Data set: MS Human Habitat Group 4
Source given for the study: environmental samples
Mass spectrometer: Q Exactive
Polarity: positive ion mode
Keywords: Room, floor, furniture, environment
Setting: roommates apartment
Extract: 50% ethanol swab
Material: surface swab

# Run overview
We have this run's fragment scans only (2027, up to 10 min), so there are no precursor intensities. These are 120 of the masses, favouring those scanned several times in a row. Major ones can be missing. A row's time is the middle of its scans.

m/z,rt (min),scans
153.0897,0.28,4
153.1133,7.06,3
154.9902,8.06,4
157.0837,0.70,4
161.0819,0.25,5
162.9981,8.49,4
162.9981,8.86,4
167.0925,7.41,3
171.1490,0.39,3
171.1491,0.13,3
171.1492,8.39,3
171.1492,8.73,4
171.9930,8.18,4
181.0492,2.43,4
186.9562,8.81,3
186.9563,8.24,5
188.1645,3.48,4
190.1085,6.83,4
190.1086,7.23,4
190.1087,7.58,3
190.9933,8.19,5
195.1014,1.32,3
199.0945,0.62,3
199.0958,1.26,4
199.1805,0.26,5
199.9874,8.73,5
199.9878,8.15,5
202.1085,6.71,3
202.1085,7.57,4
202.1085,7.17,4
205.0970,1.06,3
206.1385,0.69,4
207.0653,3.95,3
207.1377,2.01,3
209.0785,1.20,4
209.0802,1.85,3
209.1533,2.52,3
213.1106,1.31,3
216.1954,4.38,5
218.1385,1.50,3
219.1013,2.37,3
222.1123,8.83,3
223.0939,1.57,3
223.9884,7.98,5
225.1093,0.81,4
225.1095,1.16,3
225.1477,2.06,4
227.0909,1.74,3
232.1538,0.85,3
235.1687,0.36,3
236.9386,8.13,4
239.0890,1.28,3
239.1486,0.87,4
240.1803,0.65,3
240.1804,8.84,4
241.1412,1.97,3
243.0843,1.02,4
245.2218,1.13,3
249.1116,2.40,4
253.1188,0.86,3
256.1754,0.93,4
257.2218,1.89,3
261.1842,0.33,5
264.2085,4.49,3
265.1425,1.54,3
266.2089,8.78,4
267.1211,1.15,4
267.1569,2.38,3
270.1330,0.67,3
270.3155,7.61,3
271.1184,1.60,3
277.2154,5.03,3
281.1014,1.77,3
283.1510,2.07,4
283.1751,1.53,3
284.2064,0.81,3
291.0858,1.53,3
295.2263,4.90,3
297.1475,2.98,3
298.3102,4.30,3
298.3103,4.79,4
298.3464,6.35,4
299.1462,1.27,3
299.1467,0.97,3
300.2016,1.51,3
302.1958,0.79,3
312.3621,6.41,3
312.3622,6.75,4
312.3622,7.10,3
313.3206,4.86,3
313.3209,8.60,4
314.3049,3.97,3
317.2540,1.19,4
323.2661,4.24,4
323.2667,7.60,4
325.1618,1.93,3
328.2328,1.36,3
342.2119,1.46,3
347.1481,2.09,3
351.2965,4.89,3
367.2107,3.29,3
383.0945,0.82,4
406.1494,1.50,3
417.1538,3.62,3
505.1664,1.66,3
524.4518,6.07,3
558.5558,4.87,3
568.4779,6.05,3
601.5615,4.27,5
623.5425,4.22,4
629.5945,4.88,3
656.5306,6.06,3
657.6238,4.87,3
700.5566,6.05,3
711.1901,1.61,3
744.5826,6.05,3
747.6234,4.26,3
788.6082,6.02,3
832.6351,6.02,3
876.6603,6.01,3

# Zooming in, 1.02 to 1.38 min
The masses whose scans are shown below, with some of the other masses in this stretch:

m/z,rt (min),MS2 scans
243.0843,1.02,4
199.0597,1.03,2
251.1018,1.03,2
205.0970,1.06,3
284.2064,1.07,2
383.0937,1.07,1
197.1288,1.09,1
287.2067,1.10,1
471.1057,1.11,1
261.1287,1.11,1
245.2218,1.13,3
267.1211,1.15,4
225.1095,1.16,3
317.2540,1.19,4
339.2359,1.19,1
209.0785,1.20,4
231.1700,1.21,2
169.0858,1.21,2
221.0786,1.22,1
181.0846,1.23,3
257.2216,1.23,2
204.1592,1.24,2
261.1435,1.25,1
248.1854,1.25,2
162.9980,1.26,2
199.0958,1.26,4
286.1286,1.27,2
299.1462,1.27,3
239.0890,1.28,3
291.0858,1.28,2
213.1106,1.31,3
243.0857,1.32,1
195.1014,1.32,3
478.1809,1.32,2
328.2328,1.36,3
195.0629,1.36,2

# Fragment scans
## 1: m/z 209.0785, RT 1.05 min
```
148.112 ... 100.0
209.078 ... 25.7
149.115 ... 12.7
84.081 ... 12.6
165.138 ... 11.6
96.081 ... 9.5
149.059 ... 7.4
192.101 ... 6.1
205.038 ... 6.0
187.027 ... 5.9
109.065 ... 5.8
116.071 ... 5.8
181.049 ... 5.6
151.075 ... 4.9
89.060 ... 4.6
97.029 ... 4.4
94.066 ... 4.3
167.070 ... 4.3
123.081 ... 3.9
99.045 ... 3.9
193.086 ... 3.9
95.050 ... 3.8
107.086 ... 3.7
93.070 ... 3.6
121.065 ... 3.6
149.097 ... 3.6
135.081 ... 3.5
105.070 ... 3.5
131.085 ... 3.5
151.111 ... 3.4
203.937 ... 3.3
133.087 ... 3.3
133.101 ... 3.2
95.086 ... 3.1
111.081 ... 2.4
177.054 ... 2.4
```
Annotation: Small ions: 116.071 C5H10NO2+, 109.065 C7H9O+. No formula scored well. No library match.

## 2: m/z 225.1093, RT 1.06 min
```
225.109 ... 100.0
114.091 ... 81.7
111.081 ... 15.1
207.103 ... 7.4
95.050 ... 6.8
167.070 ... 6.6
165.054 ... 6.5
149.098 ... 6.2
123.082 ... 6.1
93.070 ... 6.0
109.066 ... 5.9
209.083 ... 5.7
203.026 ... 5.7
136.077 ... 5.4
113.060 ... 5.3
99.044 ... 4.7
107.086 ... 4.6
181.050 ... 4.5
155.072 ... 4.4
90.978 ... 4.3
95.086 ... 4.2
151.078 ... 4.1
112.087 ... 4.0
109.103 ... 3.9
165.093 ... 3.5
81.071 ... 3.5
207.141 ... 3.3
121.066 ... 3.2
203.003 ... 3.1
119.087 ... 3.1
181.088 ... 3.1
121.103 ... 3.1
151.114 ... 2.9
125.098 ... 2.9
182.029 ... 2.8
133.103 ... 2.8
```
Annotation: Best ion formula, uncertain: C10H18NaO4+. A better scan would help confirm this.

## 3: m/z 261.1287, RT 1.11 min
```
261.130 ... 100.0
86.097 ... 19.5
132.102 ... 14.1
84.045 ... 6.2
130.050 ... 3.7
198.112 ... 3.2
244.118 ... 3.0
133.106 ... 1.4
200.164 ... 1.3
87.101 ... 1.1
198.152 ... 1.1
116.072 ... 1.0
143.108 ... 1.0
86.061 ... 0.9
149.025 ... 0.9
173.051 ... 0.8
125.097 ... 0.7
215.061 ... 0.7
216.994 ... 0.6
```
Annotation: Small ions: 130.050 C5H8NO3+, 86.097 C5H12N+, 84.045 C4H6NO+. Commonly read as 86.097 (leucine or isoleucine immonium), 84.045 (glutamate or glutamine fragment), though other structures fit. No formula scored well. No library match.

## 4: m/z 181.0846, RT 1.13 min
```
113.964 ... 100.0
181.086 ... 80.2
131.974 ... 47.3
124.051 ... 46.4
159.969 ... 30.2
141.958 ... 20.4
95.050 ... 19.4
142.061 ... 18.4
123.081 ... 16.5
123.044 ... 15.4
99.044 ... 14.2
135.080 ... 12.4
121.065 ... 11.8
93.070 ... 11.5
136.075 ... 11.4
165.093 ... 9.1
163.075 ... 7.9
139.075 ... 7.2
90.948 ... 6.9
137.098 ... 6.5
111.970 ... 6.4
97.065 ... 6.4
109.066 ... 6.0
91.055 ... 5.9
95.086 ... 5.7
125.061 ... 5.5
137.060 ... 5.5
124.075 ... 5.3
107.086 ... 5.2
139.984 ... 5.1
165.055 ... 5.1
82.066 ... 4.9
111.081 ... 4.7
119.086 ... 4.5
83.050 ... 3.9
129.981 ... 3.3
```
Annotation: Neutral losses: CH2O2 to 135.080, C2H4O2 to 121.065. Small ions: 142.061 C5H8N3O2+, 139.075 C8H11O2+, 136.075 C8H10NO+, 135.080 C9H11O+, 124.075 C7H10NO+, 124.051 C5H6N3O+, 123.081 C8H11O+, 123.044 C7H7O2+, 121.065 C8H9O+, 107.086 C8H11+, 99.044 C5H7O2+, 97.065 C6H9O+, 95.086 C7H11+, 95.050 C6H7O+, 93.070 C7H9+, 91.055 C7H7+. No formula scored well. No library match.

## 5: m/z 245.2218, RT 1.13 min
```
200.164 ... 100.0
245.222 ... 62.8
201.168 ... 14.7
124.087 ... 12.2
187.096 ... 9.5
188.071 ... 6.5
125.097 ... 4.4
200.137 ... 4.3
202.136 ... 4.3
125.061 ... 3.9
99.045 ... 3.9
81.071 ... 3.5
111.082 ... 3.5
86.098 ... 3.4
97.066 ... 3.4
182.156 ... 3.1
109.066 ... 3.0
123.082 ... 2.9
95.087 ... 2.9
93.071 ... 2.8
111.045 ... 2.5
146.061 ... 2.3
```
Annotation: Likely formula C13H28N2O2 ([M+H]+, ion C13H29N2O2+).
Candidates for C13H28N2O2 [M+H]+, with the chance of each: CN(C)CCCNC(=O)CCCCCCCO (in silico), p=0.10 | not listed, p=0.90
Assigned peaks: 200.164 C11H22NO2+ (loss of C2H7N) | 245.222 C13H29N2O2+ (precursor)

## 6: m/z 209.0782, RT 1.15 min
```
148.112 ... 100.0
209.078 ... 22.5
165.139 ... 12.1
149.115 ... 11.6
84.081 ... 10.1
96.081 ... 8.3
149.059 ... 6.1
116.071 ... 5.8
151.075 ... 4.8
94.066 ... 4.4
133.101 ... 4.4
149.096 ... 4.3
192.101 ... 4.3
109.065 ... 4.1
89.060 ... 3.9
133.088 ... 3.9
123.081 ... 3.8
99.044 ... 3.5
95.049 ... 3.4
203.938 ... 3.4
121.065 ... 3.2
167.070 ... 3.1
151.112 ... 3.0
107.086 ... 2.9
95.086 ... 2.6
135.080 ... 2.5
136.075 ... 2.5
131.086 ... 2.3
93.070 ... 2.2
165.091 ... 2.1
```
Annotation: Small ions: 116.071 C5H10NO2+. No formula scored well. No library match.

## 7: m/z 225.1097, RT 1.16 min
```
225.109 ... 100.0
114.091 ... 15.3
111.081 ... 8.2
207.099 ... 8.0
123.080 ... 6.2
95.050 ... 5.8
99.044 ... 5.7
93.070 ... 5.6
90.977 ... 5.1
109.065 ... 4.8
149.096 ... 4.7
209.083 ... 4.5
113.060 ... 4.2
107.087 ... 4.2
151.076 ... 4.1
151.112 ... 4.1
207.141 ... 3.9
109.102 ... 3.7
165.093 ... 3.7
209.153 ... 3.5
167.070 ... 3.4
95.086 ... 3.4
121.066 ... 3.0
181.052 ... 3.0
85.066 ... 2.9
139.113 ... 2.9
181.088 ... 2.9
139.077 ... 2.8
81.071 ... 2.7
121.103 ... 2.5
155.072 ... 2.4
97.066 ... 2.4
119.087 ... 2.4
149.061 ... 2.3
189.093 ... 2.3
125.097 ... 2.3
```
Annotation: Best ion formula, uncertain: C10H18NaO4+.

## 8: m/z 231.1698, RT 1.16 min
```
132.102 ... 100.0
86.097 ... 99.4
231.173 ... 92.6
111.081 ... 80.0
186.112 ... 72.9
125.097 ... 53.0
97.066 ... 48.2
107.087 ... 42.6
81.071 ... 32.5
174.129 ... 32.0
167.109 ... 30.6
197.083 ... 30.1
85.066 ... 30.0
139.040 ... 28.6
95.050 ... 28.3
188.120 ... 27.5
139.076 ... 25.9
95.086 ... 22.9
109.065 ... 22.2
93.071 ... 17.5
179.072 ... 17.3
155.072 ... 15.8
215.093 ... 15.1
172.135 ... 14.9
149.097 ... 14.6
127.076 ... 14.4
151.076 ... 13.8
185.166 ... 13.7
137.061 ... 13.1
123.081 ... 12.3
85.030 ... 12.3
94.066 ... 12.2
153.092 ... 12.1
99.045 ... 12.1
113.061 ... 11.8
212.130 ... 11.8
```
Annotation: Best ion formula, uncertain: C11H23N2O3+. A better scan would help confirm this.

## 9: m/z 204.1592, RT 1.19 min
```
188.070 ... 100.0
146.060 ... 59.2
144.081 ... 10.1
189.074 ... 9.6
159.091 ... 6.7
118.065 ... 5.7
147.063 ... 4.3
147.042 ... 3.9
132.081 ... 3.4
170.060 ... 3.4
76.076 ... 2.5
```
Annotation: Best ion formula, uncertain: C10H22NO3+. This spectrum alone may not be enough to confirm it. Much of the strong signal is not assigned to this ion.

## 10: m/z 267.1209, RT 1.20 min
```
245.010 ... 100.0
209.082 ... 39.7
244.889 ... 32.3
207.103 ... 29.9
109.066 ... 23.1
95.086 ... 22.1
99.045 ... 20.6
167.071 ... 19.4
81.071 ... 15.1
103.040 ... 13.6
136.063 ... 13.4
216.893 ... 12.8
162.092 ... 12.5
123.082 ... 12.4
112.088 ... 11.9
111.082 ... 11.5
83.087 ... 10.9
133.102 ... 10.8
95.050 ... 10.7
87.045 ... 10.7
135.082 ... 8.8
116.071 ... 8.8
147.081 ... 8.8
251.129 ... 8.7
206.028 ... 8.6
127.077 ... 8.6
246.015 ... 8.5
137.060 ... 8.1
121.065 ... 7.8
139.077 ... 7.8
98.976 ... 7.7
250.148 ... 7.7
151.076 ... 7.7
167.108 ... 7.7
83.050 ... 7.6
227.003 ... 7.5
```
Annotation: No formula scored well. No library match.

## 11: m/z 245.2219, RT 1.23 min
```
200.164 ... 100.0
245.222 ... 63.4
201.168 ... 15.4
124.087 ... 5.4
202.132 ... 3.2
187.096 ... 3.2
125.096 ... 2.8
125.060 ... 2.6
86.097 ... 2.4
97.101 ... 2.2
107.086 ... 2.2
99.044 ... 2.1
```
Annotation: Best ion formula, uncertain: C13H29N2O2+.
Assigned peaks: 200.164 C11H22NO2+ (loss of C2H7N) | 245.222 C13H29N2O2+ (precursor)

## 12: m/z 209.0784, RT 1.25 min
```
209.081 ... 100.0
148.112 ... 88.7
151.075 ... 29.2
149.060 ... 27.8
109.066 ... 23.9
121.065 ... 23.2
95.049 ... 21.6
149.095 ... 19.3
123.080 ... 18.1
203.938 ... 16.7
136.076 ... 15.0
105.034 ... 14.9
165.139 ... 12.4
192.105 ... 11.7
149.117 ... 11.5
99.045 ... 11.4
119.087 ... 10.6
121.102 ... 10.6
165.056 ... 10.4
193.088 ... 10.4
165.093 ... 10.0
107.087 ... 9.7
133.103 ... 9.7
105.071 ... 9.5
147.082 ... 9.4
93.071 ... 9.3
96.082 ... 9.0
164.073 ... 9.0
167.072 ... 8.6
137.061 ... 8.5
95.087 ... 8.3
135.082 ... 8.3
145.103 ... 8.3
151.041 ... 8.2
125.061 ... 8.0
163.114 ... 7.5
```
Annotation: Small ions: 136.076 C8H10NO+, 123.080 C8H11O+, 95.049 C6H7O+. Commonly read as 136.076 (tyrosine immonium), though other structures fit. No formula scored well. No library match.

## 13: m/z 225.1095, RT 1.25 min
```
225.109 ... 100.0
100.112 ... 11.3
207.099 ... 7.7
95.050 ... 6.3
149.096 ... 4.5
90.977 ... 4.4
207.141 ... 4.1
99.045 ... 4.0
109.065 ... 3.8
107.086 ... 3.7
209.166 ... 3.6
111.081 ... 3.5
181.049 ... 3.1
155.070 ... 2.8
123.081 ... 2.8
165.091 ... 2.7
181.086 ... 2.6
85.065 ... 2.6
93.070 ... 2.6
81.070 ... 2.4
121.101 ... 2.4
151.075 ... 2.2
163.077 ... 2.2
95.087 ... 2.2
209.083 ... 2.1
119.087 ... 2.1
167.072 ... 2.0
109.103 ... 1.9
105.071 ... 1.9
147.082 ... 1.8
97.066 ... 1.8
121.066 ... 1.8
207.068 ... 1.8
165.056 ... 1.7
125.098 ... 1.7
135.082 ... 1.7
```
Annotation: Best ion formula, uncertain: C10H18NaO4+.

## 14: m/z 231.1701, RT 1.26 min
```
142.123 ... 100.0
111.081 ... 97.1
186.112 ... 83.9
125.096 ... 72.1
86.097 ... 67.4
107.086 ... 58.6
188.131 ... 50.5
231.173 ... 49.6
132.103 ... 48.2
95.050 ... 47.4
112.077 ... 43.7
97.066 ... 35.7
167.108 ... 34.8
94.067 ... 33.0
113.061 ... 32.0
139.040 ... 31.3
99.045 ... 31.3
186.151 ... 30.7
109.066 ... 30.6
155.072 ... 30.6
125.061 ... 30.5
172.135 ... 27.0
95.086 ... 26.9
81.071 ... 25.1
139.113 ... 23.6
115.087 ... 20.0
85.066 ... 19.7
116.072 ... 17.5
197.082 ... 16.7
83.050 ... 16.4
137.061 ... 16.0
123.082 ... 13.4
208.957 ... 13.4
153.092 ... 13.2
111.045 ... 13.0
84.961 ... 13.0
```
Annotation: Ion formula C11H23N2O3+; adduct and structure open. A better scan would help confirm this.

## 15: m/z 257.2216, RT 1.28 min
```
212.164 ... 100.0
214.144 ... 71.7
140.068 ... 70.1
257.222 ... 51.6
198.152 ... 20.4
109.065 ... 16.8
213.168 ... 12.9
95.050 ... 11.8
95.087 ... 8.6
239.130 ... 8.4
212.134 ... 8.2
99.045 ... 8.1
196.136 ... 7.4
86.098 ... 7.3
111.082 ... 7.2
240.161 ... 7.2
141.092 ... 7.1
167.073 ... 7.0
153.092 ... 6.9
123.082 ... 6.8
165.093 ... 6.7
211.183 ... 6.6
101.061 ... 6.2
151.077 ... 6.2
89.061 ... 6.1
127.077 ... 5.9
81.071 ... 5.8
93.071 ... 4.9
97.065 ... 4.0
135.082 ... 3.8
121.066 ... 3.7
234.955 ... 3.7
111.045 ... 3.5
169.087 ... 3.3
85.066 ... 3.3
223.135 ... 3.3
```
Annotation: Best ion formula, uncertain: C14H29N2O2+. This spectrum alone may not be enough to confirm it.

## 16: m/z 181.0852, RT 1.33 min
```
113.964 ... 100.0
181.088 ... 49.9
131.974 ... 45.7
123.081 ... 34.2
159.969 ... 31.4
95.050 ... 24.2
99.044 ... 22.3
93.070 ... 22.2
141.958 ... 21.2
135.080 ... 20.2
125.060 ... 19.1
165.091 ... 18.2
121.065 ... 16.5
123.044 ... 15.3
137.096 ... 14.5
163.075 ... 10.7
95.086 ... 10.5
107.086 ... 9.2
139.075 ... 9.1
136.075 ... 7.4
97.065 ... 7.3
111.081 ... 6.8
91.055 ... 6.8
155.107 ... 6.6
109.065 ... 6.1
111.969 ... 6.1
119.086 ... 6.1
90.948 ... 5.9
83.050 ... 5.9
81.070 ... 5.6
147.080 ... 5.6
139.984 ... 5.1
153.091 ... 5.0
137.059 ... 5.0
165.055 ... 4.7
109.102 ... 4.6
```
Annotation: Best ion formula, uncertain: C10H13O3+.

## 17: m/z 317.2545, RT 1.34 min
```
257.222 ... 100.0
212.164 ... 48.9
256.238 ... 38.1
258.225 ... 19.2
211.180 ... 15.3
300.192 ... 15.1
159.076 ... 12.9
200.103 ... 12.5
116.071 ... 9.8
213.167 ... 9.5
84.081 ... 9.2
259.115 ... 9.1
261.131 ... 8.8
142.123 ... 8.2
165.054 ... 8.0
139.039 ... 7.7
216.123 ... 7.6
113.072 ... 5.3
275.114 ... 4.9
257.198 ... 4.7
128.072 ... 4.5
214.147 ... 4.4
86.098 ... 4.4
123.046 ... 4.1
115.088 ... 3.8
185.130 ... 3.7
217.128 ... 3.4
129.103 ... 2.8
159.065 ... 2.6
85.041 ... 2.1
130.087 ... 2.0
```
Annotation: Small ions: 159.076 C6H11N2O3+, 142.123 C8H16NO+, 116.071 C5H10NO2+, 84.081 C5H10N+. Tentative formulas, best first: C15H33N4O3+ 0.20. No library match.

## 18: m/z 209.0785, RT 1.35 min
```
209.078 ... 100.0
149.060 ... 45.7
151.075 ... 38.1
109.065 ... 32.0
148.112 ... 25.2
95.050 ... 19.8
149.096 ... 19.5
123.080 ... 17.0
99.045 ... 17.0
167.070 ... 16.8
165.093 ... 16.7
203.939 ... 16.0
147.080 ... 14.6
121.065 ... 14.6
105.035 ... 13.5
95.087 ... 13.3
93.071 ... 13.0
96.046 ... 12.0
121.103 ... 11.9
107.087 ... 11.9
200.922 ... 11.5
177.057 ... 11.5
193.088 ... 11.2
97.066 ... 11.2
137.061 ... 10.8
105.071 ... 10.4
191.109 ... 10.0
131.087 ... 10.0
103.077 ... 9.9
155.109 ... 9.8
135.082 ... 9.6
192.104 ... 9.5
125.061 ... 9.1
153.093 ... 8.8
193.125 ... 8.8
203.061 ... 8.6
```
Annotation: Best ion formula, uncertain: C9H14NaO4+. A better scan would help confirm this.

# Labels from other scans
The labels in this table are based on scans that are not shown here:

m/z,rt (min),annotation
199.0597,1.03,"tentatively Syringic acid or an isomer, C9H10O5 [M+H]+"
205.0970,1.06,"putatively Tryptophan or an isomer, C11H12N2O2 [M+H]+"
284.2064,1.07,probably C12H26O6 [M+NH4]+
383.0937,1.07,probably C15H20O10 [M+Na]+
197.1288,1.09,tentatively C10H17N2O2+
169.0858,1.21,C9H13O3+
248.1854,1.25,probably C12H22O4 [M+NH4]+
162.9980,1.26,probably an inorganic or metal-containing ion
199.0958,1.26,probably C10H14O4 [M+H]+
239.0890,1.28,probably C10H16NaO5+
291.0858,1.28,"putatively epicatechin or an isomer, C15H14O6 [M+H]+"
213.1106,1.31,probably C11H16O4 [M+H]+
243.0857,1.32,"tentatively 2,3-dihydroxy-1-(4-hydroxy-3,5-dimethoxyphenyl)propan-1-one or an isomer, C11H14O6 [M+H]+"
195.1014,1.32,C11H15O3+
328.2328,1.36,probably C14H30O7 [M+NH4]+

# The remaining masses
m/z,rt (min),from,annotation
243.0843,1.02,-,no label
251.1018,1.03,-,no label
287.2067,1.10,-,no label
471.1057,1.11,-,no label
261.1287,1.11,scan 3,no label
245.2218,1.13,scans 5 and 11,probably C13H28N2O2 [M+H]+
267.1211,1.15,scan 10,no label
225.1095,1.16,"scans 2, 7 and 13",tentatively C10H18NaO4+
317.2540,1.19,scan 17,no label
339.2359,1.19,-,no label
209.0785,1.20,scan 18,tentatively C9H14NaO4+
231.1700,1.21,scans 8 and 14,tentatively C11H23N2O3+
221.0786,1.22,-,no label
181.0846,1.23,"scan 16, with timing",probably [M+H-H2O]+ of the molecule that gives 199.0958 (C10H14O4)
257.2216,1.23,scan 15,tentatively C14H29N2O2+
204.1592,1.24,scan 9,tentatively C10H22NO3+ (the spectrum may be mixed)
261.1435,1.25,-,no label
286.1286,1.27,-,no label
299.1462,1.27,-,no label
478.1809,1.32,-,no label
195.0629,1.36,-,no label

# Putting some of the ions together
- At 1.26 min, 2 masses probably come from one molecule, C10H14O4: 199.0958 [M+H]+ and 181.0846 [M+H-H2O]+.